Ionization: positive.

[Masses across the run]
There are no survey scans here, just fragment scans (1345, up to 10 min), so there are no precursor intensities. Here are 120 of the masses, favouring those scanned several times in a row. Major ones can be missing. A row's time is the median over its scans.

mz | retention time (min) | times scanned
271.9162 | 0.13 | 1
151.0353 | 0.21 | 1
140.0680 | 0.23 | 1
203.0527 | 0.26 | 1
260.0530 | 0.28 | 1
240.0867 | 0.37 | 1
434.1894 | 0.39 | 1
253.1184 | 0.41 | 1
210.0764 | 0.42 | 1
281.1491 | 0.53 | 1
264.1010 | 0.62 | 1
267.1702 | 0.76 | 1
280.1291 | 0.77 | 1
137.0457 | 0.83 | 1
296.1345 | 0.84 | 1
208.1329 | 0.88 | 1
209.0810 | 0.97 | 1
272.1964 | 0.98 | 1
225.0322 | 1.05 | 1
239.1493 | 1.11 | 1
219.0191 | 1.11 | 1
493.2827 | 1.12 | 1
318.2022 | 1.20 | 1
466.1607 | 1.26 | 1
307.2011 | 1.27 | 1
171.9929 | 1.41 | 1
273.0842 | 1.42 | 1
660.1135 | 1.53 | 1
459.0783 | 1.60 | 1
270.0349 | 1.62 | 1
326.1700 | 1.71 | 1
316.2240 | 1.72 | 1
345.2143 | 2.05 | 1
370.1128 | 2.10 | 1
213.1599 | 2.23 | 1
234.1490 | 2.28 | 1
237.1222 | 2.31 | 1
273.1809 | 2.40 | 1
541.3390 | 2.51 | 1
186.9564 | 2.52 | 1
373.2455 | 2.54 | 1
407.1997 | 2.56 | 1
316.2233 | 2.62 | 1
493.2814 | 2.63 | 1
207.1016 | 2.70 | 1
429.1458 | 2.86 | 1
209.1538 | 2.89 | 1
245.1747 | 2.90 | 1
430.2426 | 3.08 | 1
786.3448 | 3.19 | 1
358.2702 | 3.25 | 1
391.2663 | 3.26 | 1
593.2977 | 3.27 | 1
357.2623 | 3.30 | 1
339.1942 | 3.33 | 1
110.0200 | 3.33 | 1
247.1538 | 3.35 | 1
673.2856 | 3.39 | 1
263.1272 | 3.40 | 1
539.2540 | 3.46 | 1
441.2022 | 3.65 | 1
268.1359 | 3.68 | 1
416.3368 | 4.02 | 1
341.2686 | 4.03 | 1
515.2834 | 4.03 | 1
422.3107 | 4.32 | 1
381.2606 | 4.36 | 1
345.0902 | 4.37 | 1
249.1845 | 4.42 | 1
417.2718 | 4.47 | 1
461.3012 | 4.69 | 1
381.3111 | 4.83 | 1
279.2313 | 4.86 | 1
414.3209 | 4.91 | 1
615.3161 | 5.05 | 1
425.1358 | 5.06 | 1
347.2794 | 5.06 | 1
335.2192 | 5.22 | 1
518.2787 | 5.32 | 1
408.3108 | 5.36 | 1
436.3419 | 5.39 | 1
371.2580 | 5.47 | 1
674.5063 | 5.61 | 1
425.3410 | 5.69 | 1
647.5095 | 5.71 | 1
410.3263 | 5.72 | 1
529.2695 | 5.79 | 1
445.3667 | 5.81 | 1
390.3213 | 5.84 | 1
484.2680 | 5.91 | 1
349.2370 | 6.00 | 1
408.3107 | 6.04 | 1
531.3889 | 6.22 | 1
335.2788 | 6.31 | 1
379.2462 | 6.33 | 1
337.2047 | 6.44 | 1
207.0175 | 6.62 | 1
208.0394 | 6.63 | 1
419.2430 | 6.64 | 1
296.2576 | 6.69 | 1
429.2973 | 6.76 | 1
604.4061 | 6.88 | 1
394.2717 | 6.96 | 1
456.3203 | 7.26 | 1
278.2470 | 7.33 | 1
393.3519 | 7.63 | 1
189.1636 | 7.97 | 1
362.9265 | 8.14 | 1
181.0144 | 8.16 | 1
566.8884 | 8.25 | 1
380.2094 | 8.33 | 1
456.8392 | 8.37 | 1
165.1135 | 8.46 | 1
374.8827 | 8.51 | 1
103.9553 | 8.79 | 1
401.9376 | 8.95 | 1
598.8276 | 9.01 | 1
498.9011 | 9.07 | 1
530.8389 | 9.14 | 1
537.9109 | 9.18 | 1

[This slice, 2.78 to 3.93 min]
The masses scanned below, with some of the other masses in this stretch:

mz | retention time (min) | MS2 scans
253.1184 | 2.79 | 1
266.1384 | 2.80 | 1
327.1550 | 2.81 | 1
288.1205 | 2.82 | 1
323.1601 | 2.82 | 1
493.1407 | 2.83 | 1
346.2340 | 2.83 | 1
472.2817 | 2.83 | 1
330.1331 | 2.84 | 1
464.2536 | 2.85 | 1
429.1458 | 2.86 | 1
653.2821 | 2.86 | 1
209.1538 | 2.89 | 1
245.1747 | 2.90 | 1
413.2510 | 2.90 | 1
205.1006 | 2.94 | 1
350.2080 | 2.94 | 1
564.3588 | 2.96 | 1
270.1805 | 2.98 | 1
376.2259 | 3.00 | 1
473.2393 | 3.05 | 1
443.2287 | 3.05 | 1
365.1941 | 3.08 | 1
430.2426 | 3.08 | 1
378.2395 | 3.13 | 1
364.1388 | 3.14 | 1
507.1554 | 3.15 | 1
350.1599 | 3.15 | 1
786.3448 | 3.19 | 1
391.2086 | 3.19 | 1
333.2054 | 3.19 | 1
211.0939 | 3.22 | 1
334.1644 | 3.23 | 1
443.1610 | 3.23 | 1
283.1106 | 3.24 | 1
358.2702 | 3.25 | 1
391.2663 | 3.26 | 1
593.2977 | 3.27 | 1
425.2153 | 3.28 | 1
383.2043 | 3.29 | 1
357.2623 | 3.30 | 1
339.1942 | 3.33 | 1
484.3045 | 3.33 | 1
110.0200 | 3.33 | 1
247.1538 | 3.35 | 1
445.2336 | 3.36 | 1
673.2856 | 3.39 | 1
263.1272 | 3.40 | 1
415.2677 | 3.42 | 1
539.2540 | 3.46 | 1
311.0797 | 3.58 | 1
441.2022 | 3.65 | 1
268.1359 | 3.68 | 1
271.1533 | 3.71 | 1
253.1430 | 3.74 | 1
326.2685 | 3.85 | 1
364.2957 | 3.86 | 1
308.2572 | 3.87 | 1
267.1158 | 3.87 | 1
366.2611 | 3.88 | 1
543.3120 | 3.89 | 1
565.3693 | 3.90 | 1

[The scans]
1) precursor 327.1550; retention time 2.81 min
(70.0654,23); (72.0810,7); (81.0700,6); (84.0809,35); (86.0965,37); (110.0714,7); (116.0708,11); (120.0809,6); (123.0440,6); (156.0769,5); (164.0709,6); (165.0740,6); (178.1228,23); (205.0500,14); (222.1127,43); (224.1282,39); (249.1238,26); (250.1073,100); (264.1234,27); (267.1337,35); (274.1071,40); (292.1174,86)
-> Tentative composition C15H23N2O6+.
Peak formulas, by exact mass:
  m/z 292.1174 C15H18NO5+ (loss of H2O + NH3)
  m/z 274.1071 C15H16NO4+ (loss of 2 H2O + NH3)
  m/z 267.1337 C13H19N2O4+ (loss of C2H4O2)
  m/z 264.1234 C14H18NO4+ (loss of CH5NO2)
  m/z 250.1073 C13H16NO4+ (loss of C2H7NO2)
  m/z 249.1238 C13H17N2O3+ (loss of C2H6O3)
  m/z 224.1282 C12H18NO3+
  m/z 222.1127 C12H16NO3+
  m/z 178.1228 C11H16NO+
  m/z 164.0709 C9H10NO2+
  m/z 123.0440 C7H7O2+
  m/z 120.0809 C8H10N+
  m/z 116.0708 C5H10NO2+
  m/z 86.0965 C5H12N+
  m/z 84.0809 C5H10N+
  m/z 81.0700 C6H9+
  m/z 72.0810 C4H10N+
  m/z 70.0654 C4H8N+

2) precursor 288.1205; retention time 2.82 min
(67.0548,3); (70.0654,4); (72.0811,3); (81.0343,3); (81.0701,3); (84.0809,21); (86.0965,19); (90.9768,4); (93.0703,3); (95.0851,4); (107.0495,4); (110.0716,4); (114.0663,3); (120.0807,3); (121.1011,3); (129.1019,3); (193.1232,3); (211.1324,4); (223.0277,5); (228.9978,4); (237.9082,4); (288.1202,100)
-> Tentative composition C14H19NNaO4+.
Peak formulas, by exact mass:
  m/z 288.1202 precursor
  m/z 211.1324 C12H19O3+ (loss of C2NNaO)
  m/z 193.1232 C12H17O2+ (loss of C2H2NNaO2)
  m/z 121.1011 C9H13+
  m/z 120.0807 C8H10N+
  m/z 107.0495 C7H7O+
  m/z 95.0851 C7H11+
  m/z 93.0703 C7H9+
  m/z 86.0965 C5H12N+
  m/z 84.0809 C5H10N+
  m/z 81.0701 C6H9+
  m/z 81.0343 C5H5O+
  m/z 72.0811 C4H10N+
  m/z 70.0654 C4H8N+
  m/z 67.0548 C5H7+

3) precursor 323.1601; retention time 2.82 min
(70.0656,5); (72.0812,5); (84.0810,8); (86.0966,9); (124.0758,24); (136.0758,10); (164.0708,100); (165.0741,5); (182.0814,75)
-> Tentative composition C16H23N2O5+.
Peak formulas, by exact mass:
  m/z 182.0814 C9H12NO3+
  m/z 164.0708 C9H10NO2+
  m/z 136.0758 C8H10NO+
  m/z 124.0758 C7H10NO+
  m/z 86.0966 C5H12N+
  m/z 84.0810 C5H10N+
  m/z 72.0812 C4H10N+
  m/z 70.0656 C4H8N+

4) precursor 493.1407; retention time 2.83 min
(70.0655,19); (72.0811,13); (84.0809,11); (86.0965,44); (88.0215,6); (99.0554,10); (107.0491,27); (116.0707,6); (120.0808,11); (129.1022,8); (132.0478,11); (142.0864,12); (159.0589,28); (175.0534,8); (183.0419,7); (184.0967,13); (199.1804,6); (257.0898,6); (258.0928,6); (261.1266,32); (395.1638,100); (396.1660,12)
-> Tentative composition C21H25N4O8S+. This scan alone may not settle the call.
Peak formulas, by exact mass:
  m/z 184.0967 C9H14NO3+
  m/z 159.0589 C6H11N2OS+
  m/z 142.0864 C7H12NO2+
  m/z 132.0478 C5H10NOS+
  m/z 129.1022 C6H13N2O+
  m/z 120.0808 C8H10N+
  m/z 116.0707 C5H10NO2+
  m/z 107.0491 C7H7O+
  m/z 99.0554 C4H7N2O+
  m/z 88.0215 C3H6NS+
  m/z 86.0965 C5H12N+
  m/z 84.0809 C5H10N+
  m/z 72.0811 C4H10N+
  m/z 70.0655 C4H8N+
Ranked candidates for C21H24N4O8S [M+H]+:
  CC(=O)NC(CCC(=O)NC(CSc1cc(O)cc2cccnc12)C(=O)NCC(=O)O)C(=O)O (in silico) 13%
  not listed 87%

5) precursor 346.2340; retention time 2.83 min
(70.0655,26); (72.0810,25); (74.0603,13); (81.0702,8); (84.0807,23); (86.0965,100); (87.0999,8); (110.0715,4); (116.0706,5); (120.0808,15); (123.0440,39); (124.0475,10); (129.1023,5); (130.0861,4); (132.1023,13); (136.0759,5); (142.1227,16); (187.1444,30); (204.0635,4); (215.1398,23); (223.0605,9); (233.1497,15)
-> Likely formula C16H31N3O5 ([M+H]+, ion C16H32N3O5+). Likely class: Polypeptides.
Peak formulas, by exact mass:
  m/z 233.1497 C10H21N2O4+
  m/z 215.1398 C10H19N2O3+
  m/z 187.1444 C9H19N2O2+
  m/z 142.1227 C8H16NO+
  m/z 136.0759 C8H10NO+
  m/z 132.1023 C6H14NO2+
  m/z 129.1023 C6H13N2O+
  m/z 123.0440 C7H7O2+
  m/z 120.0808 C8H10N+
  m/z 116.0706 C5H10NO2+
  m/z 110.0715 C5H8N3+
  m/z 86.0965 C5H12N+
  m/z 84.0807 C5H10N+
  m/z 81.0702 C6H9+
  m/z 74.0603 C3H8NO+
  m/z 72.0810 C4H10N+
  m/z 70.0655 C4H8N+
Ranked candidates for C16H31N3O5 [M+H]+:
  Thr-Ile-Ile, CCC(C)C(NC(=O)C(NC(=O)C(N)C(C)O)C(C)CC)C(=O)O 18%
  Thr-Leu-Ile, CCC(C)C(NC(=O)C(CC(C)C)NC(=O)C(N)C(C)O)C(=O)O 5%
  Thr-Ile-Leu, CCC(C)C(NC(=O)C(N)C(C)O)C(=O)NC(CC(C)C)C(=O)O 4%
  not listed 73%

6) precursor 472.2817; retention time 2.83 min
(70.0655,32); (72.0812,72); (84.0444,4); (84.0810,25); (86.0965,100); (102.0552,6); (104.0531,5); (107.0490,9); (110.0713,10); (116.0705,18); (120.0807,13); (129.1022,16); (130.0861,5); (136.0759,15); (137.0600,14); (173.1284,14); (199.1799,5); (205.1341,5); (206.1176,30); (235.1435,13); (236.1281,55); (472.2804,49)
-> Likely formula C26H37N3O5 ([M+H]+, ion C26H38N3O5+). Likely class: Phenols. This scan alone may not settle the call.
Peak formulas, by exact mass:
  m/z 472.2804 precursor
  m/z 236.1281 C13H18NO3+
  m/z 235.1435 C13H19N2O2+
  m/z 206.1176 C12H16NO2+
  m/z 205.1341 C12H17N2O+
  m/z 199.1799 C11H23N2O+
  m/z 173.1284 C8H17N2O2+
  m/z 137.0600 C8H9O2+
  m/z 136.0759 C8H10NO+
  m/z 130.0861 C6H12NO2+
  m/z 129.1022 C6H13N2O+
  m/z 120.0807 C8H10N+
  m/z 116.0705 C5H10NO2+
  m/z 110.0713 C5H8N3+
  m/z 107.0490 C7H7O+
  m/z 102.0552 C4H8NO2+
  m/z 86.0965 C5H12N+
  m/z 84.0810 C5H10N+
  m/z 84.0444 C4H6NO+
  m/z 72.0812 C4H10N+
  m/z 70.0655 C4H8N+
Ranked candidates for C26H37N3O5 [M+H]+:
  COc1cc(CCC(=O)NCCCN(CCCCN)C(=O)CCc2ccc(O)cc2)ccc1O (in silico) 10%
  COc1cc(CCC(=O)N(CCCCN)CCCNC(=O)CCc2ccc(O)cc2)ccc1O (in silico) 4%
  not listed 86%

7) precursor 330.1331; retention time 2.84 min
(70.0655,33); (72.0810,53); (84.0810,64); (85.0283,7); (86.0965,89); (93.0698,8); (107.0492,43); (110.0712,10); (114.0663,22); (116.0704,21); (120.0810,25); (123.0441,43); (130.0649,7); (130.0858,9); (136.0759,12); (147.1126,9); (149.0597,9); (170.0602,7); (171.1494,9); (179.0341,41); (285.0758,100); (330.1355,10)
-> Likely formula C18H19NO5 ([M+H]+, ion C18H20NO5+).
Peak formulas, by exact mass:
  m/z 330.1355 precursor
  m/z 285.0758 C16H13O5+ (loss of C2H7N)
  m/z 179.0341 C9H7O4+
  m/z 170.0602 C11H8NO+
  m/z 149.0597 C9H9O2+
  m/z 136.0759 C8H10NO+
  m/z 130.0858 C6H12NO2+
  m/z 130.0649 C9H8N+
  m/z 123.0441 C7H7O2+
  m/z 120.0810 C8H10N+
  m/z 116.0704 C5H10NO2+
  m/z 107.0492 C7H7O+
  m/z 93.0698 C7H9+
  m/z 86.0965 C5H12N+
  m/z 85.0283 C4H5O2+
  m/z 84.0810 C5H10N+
  m/z 72.0810 C4H10N+
  m/z 70.0655 C4H8N+
Ranked candidates for C18H19NO5 [M+H]+:
  CN(C)Cc1c(O)cc2c(c1O)C(=O)C(c1ccc(O)cc1)CO2 (in silico) 7%
  CN(C)Cc1c(O)cc2c(c1O)C(=O)CC(c1ccc(O)cc1)O2 (in silico) 4%
  not listed 89%

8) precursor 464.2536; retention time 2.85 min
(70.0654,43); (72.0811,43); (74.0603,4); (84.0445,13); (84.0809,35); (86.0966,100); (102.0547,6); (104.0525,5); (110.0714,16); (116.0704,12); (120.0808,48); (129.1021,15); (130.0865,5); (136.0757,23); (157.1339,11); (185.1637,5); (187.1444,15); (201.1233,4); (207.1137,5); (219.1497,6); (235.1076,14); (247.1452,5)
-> Low-mass fragments fit 157.1339 C8H17N2O+, 136.0757 C8H10NO+, 120.0808 C8H10N+, 116.0704 C5H10NO2+, 110.0714 C5H8N3+, 102.0547 C4H8NO2+, 86.0966 C5H12N+, 84.0809 C5H10N+, 84.0445 C4H6NO+, 72.0811 C4H10N+, 70.0654 C4H8N+. Often a marker: 136.0757 (tyrosine immonium), 120.0808 (phenylalanine immonium), 110.0714 (histidine immonium); isomers are possible. Formula candidates: C27H34N3O4+, score 0.43.

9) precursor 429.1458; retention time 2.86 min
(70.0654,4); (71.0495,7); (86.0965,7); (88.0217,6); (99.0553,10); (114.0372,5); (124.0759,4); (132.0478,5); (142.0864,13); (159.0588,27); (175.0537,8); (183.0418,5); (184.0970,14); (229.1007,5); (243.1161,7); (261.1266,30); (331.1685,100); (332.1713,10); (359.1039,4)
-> Likely formula C15H29N2O8PS ([M+H]+, ion C15H30N2O8PS+). Likely class: Carboxylic acids and derivatives.
Peak formulas, by exact mass:
  m/z 359.1039 C11H24N2O7PS+ (loss of C4H6O)
  m/z 331.1685 C15H27N2O4S+ (loss of H3PO4)
  m/z 261.1266 C11H21N2O3S+
  m/z 243.1161 C11H19N2O2S+
  m/z 229.1007 C10H17N2O2S+
  m/z 184.0970 C9H14NO3+
  m/z 183.0418 C5H12O5P+
  m/z 159.0588 C6H11N2OS+
  m/z 142.0864 C7H12NO2+
  m/z 132.0478 C5H10NOS+
  m/z 114.0372 C5H8NS+
  m/z 99.0553 C4H7N2O+
  m/z 88.0217 C3H6NS+
  m/z 86.0965 C5H12N+
  m/z 71.0495 C4H7O+
  m/z 70.0654 C4H8N+
Ranked candidates for C15H29N2O8PS [M+H]+:
  butanoyl-4'-phosphopantetheine, CCCC(=O)SCCNC(=O)CCNC(=O)C(O)C(C)(C)COP(=O)(O)O 48%
  not listed 52%

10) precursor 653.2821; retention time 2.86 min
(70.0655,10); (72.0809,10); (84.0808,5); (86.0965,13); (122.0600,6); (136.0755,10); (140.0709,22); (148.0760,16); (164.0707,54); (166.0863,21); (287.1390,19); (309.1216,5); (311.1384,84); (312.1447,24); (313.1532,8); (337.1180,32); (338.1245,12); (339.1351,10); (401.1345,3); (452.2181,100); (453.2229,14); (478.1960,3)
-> Formula C36H39F3N2O6 ([M+H]+), rings plus double bonds: 17. No structure assigned.
Peak formulas, by exact mass:
  m/z 338.1245 C17H17F3N2O2+•
  m/z 337.1180 C19H17N2O4+
  m/z 313.1532 C16H20F3N2O+
  m/z 311.1384 C18H19N2O3+
  m/z 309.1216 C16H16F3N2O+
  m/z 287.1390 C16H19N2O3+
  m/z 166.0863 C9H12NO2+
  m/z 164.0707 C9H10NO2+
  m/z 136.0755 C8H10NO+
  m/z 122.0600 C7H8NO+
  m/z 86.0965 C5H12N+
  m/z 84.0808 C5H10N+
  m/z 72.0809 C4H10N+
  m/z 70.0655 C4H8N+

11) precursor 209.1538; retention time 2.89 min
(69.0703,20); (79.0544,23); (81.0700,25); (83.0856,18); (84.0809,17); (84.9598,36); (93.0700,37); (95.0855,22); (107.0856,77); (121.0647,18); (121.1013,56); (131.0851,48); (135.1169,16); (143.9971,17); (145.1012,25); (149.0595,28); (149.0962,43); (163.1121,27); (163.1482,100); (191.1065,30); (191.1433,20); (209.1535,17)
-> Formula only (level 4): ion C13H21O2+; adduct uncertain.
Peak formulas, by exact mass:
  m/z 209.1535 precursor
  m/z 191.1433 C13H19O+ (loss of H2O)
  m/z 163.1482 C12H19+ (loss of CH2O2)
  m/z 163.1121 C11H15O+ (loss of C2H6O)
  m/z 149.0962 C10H13O+ (loss of C3H8O)
  m/z 145.1012 C11H13+
  m/z 135.1169 C10H15+ (loss of C3H6O2)
  m/z 131.0851 C10H11+
  m/z 121.1013 C9H13+ (loss of C4H8O2)
  m/z 121.0647 C8H9O+ (loss of C5H12O)
  m/z 107.0856 C8H11+
  m/z 95.0855 C7H11+
  m/z 93.0700 C7H9+
  m/z 83.0856 C6H11+
  m/z 81.0700 C6H9+
  m/z 79.0544 C6H7+
  m/z 69.0703 C5H9+

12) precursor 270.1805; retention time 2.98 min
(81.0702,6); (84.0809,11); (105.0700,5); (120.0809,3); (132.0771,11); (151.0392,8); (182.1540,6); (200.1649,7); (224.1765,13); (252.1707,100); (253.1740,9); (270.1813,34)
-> Likely formula C13H23N3O3 ([M+H]+, ion C13H24N3O3+).
Peak formulas, by exact mass:
  m/z 270.1813 precursor
  m/z 252.1707 C13H22N3O2+ (loss of H2O)
  m/z 224.1765 C12H22N3O+ (loss of CH2O2)
  m/z 200.1649 C11H22NO2+ (loss of C2H2N2O)
  m/z 182.1540 C11H20NO+ (loss of C2H4N2O2)
  m/z 132.0771 C4H10N3O2+
  m/z 105.0700 C8H9+
  m/z 84.0809 C5H10N+
  m/z 81.0702 C6H9+

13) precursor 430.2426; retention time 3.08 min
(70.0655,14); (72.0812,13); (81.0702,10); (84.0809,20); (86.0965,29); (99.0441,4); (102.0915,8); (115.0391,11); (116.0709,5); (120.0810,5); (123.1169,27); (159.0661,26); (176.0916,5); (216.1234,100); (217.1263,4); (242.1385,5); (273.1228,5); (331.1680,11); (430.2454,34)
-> Tentative composition C21H36NO8+.
Peak formulas, by exact mass:
  m/z 430.2454 precursor
  m/z 242.1385 C12H20NO4+
  m/z 216.1234 C10H18NO4+
  m/z 176.0916 C7H14NO4+
  m/z 159.0661 C7H11O4+
  m/z 123.1169 C9H15+
  m/z 120.0810 C8H10N+
  m/z 116.0709 C5H10NO2+
  m/z 115.0391 C5H7O3+
  m/z 102.0915 C5H12NO+
  m/z 99.0441 C5H7O2+
  m/z 86.0965 C5H12N+
  m/z 84.0809 C5H10N+
  m/z 81.0702 C6H9+
  m/z 72.0812 C4H10N+
  m/z 70.0655 C4H8N+
Ranked candidates for C21H35NO8 [M+H]+:
  CC1(C)CC(OC(=O)CCCC(=O)O)CC(C)(C)N1CCOC(=O)CCCC(=O)O (in silico) 14%
  not listed 86%

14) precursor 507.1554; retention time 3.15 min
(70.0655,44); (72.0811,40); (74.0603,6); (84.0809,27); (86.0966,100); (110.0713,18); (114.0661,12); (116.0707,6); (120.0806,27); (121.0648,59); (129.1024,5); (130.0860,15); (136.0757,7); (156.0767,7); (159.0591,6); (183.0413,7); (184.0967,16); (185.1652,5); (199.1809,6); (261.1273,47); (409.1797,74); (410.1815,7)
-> Likely formula C20H31N2O9PS ([M+H]+, ion C20H32N2O9PS+).
Peak formulas, by exact mass:
  m/z 409.1797 C20H29N2O5S+ (loss of H3PO4)
  m/z 199.1809 C11H23N2O+
  m/z 185.1652 C10H21N2O+
  m/z 184.0967 C9H14NO3+
  m/z 183.0413 C5H12O5P+
  m/z 159.0591 C6H11N2OS+
  m/z 136.0757 C8H10NO+
  m/z 130.0860 C6H12NO2+
  m/z 129.1024 C6H13N2O+
  m/z 121.0648 C8H9O+
  m/z 120.0806 C8H10N+
  m/z 116.0707 C5H10NO2+
  m/z 86.0966 C5H12N+
  m/z 84.0809 C5H10N+
  m/z 74.0603 C3H8NO+
  m/z 72.0811 C4H10N+
  m/z 70.0655 C4H8N+
Ranked candidates for C20H31N2O9PS [M+H]+:
  CC(C(=O)SCCNC(=O)CCNC(=O)C(O)C(C)(C)COP(=O)(O)O)c1ccc(O)cc1 (in silico) 8%
  CC(C)(COP(=O)(O)O)C(O)C(=O)NCCC(=O)NCCSC(=O)CCc1ccc(O)cc1 (in silico) 3%
  not listed 89%

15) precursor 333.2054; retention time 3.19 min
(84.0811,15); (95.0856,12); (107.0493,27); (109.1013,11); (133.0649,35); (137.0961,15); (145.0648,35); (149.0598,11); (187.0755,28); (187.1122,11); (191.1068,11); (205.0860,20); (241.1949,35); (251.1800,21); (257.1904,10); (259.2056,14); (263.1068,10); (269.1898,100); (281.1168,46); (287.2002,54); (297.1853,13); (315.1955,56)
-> Precursor ion composition C20H29O4+; no structure assigned.
Peak formulas, by exact mass:
  m/z 315.1955 C20H27O3+ (loss of H2O)
  m/z 297.1853 C20H25O2+ (loss of 2 H2O)
  m/z 287.2002 C19H27O2+ (loss of CH2O2)
  m/z 269.1898 C19H25O+ (loss of CH2O2 + H2O)
  m/z 259.2056 C18H27O+ (loss of C2H2O3)
  m/z 257.1904 C18H25O+ (loss of C2H4O3)
  m/z 251.1800 C19H23+
  m/z 241.1949 C18H25+ (loss of C2H4O4)
  m/z 205.0860 C12H13O3+
  m/z 191.1068 C12H15O2+
  m/z 187.1122 C13H15O+
  m/z 187.0755 C12H11O2+
  m/z 149.0598 C9H9O2+
  m/z 145.0648 C10H9O+
  m/z 137.0961 C9H13O+
  m/z 133.0649 C9H9O+
  m/z 109.1013 C8H13+
  m/z 107.0493 C7H7O+
  m/z 95.0856 C7H11+

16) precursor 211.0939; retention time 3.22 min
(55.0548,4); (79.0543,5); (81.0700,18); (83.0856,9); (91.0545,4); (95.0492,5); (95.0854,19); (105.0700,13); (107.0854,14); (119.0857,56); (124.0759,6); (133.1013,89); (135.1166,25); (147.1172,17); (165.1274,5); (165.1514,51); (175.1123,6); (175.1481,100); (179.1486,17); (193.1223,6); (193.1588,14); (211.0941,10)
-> Composition C9H16NaO4+; not identified further. Another ion of the same compound would help confirm this. Some main peaks are unassigned, so the spectrum may be mixed.

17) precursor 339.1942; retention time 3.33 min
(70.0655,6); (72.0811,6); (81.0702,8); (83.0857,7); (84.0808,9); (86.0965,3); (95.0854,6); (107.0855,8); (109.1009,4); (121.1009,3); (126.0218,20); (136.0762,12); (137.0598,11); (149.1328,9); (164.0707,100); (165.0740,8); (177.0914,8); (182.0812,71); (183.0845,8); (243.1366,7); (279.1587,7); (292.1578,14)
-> Low-mass fragments fit 149.1328 C11H17+, 136.0762 C8H10NO+, 107.0855 C8H11+, 95.0854 C7H11+, 84.0808 C5H10N+, 83.0857 C6H11+, 81.0702 C6H9+, 72.0811 C4H10N+, 70.0655 C4H8N+.

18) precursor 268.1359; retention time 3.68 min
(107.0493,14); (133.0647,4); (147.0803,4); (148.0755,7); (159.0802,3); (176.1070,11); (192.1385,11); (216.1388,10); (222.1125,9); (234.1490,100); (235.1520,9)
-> Likely formula C14H21NO2S ([M+H]+, ion C14H22NO2S+).
Peak formulas, by exact mass:
  m/z 234.1490 C14H20NO2+ (loss of H2S)
  m/z 216.1388 C14H18NO+
  m/z 192.1385 C12H18NO+ (loss of C2H4OS)
  m/z 176.1070 C11H14NO+ (loss of C3H8OS)
  m/z 148.0755 C9H10NO+
  m/z 107.0493 C7H7O+

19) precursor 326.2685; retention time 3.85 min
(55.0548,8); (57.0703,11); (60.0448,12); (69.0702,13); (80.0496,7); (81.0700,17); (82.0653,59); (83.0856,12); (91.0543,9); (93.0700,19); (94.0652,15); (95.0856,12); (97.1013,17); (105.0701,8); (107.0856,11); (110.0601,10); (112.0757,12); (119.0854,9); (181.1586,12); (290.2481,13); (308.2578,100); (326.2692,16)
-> Tentatively the lipid SPB 19:3;O3 (C19H35NO3, [M+H]+).
Peak formulas, by exact mass:
  m/z 326.2692 precursor
  m/z 308.2578 C19H34NO2+ (loss of H2O)
  m/z 290.2481 C19H32NO+ (loss of 2 H2O)
  m/z 181.1586 C12H21O+
  m/z 119.0854 C9H11+
  m/z 112.0757 C6H10NO+
  m/z 110.0601 C6H8NO+
  m/z 107.0856 C8H11+
  m/z 105.0701 C8H9+
  m/z 97.1013 C7H13+
  m/z 95.0856 C7H11+
  m/z 94.0652 C6H8N+
  m/z 93.0700 C7H9+
  m/z 91.0543 C7H7+
  m/z 83.0856 C6H11+
  m/z 82.0653 C5H8N+
  m/z 81.0700 C6H9+
  m/z 80.0496 C5H6N+
  m/z 69.0702 C5H9+
  m/z 60.0448 C2H6NO+
  m/z 57.0703 C4H9+
  m/z 55.0548 C4H7+

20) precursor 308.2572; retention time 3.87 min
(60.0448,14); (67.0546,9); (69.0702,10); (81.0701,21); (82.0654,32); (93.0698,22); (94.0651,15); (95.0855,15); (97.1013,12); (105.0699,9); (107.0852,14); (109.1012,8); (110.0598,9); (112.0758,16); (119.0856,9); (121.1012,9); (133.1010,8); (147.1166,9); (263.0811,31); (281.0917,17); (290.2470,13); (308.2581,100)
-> Appears at about the same time as scan 19, and the two masses fit one molecule, C19H35NO3, as [M+H]+ there and [M+H-H2O]+ here. So this ion is probably C19H34NO2+.
Peak formulas, by exact mass:
  m/z 308.2581 precursor
  m/z 290.2470 C19H32NO+ (loss of H2O)
  m/z 147.1166 C11H15+
  m/z 133.1010 C10H13+
  m/z 121.1012 C9H13+
  m/z 119.0856 C9H11+
  m/z 109.1012 C8H13+
  m/z 107.0852 C8H11+
  m/z 105.0699 C8H9+
  m/z 97.1013 C7H13+
  m/z 95.0855 C7H11+
  m/z 93.0698 C7H9+
  m/z 81.0701 C6H9+
  m/z 69.0702 C5H9+
  m/z 67.0546 C5H7+

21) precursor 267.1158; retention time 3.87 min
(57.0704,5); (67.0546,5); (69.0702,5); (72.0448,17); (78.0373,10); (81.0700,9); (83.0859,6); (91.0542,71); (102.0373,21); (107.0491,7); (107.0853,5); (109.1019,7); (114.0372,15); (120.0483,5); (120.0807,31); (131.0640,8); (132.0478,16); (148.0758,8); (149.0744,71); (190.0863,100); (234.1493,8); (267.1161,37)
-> [M+H]+ of C13H18N2O2S; best candidate, uncertain: 3-[(2-phenylacetyl)amino]-N-(2-sulfanylethyl)propanamide, O=C(CCNC(=O)Cc1ccccc1)NCCS.
Peak formulas, by exact mass:
  m/z 267.1161 precursor
  m/z 190.0863 C11H12NO2+ (loss of C2H7NS)
  m/z 149.0744 C5H13N2OS+
  m/z 148.0758 C9H10NO+
  m/z 132.0478 C5H10NOS+
  m/z 131.0640 C5H11N2S+
  m/z 120.0807 C8H10N+
  m/z 120.0483 C4H10NOS+
  m/z 114.0372 C5H8NS+
  m/z 109.1019 C8H13+
  m/z 107.0853 C8H11+
  m/z 107.0491 C7H7O+
  m/z 102.0373 C4H8NS+
  m/z 91.0542 C7H7+
  m/z 83.0859 C6H11+
  m/z 81.0700 C6H9+
  m/z 78.0373 C2H8NS+
  m/z 72.0448 C3H6NO+
  m/z 69.0702 C5H9+
  m/z 67.0546 C5H7+
  m/z 57.0704 C4H9+
Ranked candidates for C13H18N2O2S [M+H]+:
  3-[(2-phenylacetyl)amino]-N-(2-sulfanylethyl)propanamide, O=C(CCNC(=O)Cc1ccccc1)NCCS 63%
  not listed 37%

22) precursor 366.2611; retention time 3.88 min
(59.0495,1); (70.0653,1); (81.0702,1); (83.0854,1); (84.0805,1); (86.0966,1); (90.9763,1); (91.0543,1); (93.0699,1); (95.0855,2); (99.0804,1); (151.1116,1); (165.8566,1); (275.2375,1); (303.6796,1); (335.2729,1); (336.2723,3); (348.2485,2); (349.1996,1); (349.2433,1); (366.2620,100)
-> Tentative composition C19H37NNaO4+. This scan alone may not settle the call.
Peak formulas, by exact mass:
  m/z 366.2620 precursor
  m/z 275.2375 C19H31O+
  m/z 151.1116 C10H15O+
  m/z 99.0804 C6H11O+
  m/z 95.0855 C7H11+
  m/z 93.0699 C7H9+
  m/z 91.0543 C7H7+
  m/z 86.0966 C5H12N+
  m/z 84.0805 C5H10N+
  m/z 83.0854 C6H11+
  m/z 81.0702 C6H9+
  m/z 70.0653 C4H8N+
  m/z 59.0495 C3H7O+

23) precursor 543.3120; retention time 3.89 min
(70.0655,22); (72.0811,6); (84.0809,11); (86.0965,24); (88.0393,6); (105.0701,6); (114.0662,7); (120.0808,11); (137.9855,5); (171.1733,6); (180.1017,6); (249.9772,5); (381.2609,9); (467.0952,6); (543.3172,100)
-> Precursor loses C6H10O5 to 381.2609. Low-mass fragments fit 120.0808 C8H10N+, 114.0662 C4H8N3O+, 105.0701 C8H9+, 88.0393 C3H6NO2+, 86.0965 C5H12N+, 84.0809 C5H10N+, 72.0811 C4H10N+, 70.0655 C4H8N+. Often a marker: 120.0808 (phenylalanine immonium), 86.0965 (leucine or isoleucine immonium), 84.0809 (lysine or pipecolate immonium); isomers are possible.

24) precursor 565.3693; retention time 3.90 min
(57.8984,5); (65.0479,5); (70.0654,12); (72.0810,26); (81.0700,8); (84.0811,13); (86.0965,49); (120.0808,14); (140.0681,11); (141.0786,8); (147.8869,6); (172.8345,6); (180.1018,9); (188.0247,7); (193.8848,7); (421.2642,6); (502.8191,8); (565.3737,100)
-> Low-mass fragments fit 120.0808 C8H10N+, 86.0965 C5H12N+, 84.0811 C5H10N+, 81.0700 C6H9+, 72.0810 C4H10N+, 70.0654 C4H8N+. Often a marker: 120.0808 (phenylalanine immonium), 86.0965 (leucine or isoleucine immonium), 84.0811 (lysine or pipecolate immonium); isomers are possible.

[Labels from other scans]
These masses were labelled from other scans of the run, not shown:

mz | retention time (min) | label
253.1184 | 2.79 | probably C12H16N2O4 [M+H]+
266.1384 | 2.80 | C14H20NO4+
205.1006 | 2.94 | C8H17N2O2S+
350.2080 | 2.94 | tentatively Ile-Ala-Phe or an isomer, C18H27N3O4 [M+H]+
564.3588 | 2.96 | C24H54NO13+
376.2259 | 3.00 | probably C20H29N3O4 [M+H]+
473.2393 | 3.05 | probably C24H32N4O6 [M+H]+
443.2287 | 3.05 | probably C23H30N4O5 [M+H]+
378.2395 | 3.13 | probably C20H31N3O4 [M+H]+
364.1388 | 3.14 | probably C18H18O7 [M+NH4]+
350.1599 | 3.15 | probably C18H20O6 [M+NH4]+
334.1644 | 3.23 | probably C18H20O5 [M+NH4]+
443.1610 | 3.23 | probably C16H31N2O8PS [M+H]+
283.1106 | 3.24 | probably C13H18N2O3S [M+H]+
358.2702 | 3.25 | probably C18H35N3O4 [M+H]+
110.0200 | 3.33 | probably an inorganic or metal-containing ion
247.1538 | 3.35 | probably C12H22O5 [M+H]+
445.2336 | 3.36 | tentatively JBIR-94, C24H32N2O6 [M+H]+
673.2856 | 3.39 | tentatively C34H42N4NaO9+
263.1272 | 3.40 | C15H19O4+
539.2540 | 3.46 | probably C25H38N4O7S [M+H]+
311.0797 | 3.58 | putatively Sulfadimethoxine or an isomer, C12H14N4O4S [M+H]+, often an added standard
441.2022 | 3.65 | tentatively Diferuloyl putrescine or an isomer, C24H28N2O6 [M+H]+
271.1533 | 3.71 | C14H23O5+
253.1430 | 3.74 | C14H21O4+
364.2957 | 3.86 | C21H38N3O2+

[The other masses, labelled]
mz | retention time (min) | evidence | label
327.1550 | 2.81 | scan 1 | tentatively C15H23N2O6+
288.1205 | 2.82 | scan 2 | tentatively C14H19NNaO4+
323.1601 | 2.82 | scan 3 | tentatively C16H23N2O5+
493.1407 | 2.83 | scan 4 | tentatively C21H25N4O8S+
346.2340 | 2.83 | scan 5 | probably C16H31N3O5 [M+H]+
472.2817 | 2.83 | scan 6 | probably C26H37N3O5 [M+H]+
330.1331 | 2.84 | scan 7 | probably C18H19NO5 [M+H]+
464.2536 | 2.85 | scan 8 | no label
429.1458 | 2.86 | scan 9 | probably C15H29N2O8PS [M+H]+
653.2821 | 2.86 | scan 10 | probably C36H39F3N2O6 [M+H]+
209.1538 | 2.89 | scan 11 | C13H21O2+
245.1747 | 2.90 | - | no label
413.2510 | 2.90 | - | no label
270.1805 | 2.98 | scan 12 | probably C13H23N3O3 [M+H]+
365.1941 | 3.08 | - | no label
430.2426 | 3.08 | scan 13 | tentatively C21H36NO8+
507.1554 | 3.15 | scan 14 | probably C20H31N2O9PS [M+H]+
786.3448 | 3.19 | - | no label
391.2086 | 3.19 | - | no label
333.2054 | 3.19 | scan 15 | C20H29O4+
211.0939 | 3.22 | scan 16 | probably C9H16NaO4+ (the spectrum may be mixed)
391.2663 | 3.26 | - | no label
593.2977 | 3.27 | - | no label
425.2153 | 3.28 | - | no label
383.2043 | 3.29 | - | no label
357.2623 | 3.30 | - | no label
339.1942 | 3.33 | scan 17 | no label
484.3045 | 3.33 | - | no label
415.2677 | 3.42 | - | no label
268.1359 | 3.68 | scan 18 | probably C14H21NO2S [M+H]+
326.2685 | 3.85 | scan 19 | tentatively SPB 19:3;O3, C19H35NO3 [M+H]+
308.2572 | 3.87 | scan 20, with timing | probably [M+H-H2O]+ of the molecule that gives 326.2685 (tentatively SPB 19:3;O3)
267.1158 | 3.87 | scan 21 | tentatively 3-[(2-phenylacetyl)amino]-N-(2-sulfanylethyl)propanamide, C13H18N2O2S [M+H]+
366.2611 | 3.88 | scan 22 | tentatively C19H37NNaO4+
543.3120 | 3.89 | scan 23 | no label
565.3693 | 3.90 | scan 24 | no label

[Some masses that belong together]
- At 3.85 min, 2 masses probably come from one molecule, tentatively SPB 19:3;O3 (C19H35NO3): 326.2685 [M+H]+ and 308.2572 [M+H-H2O]+.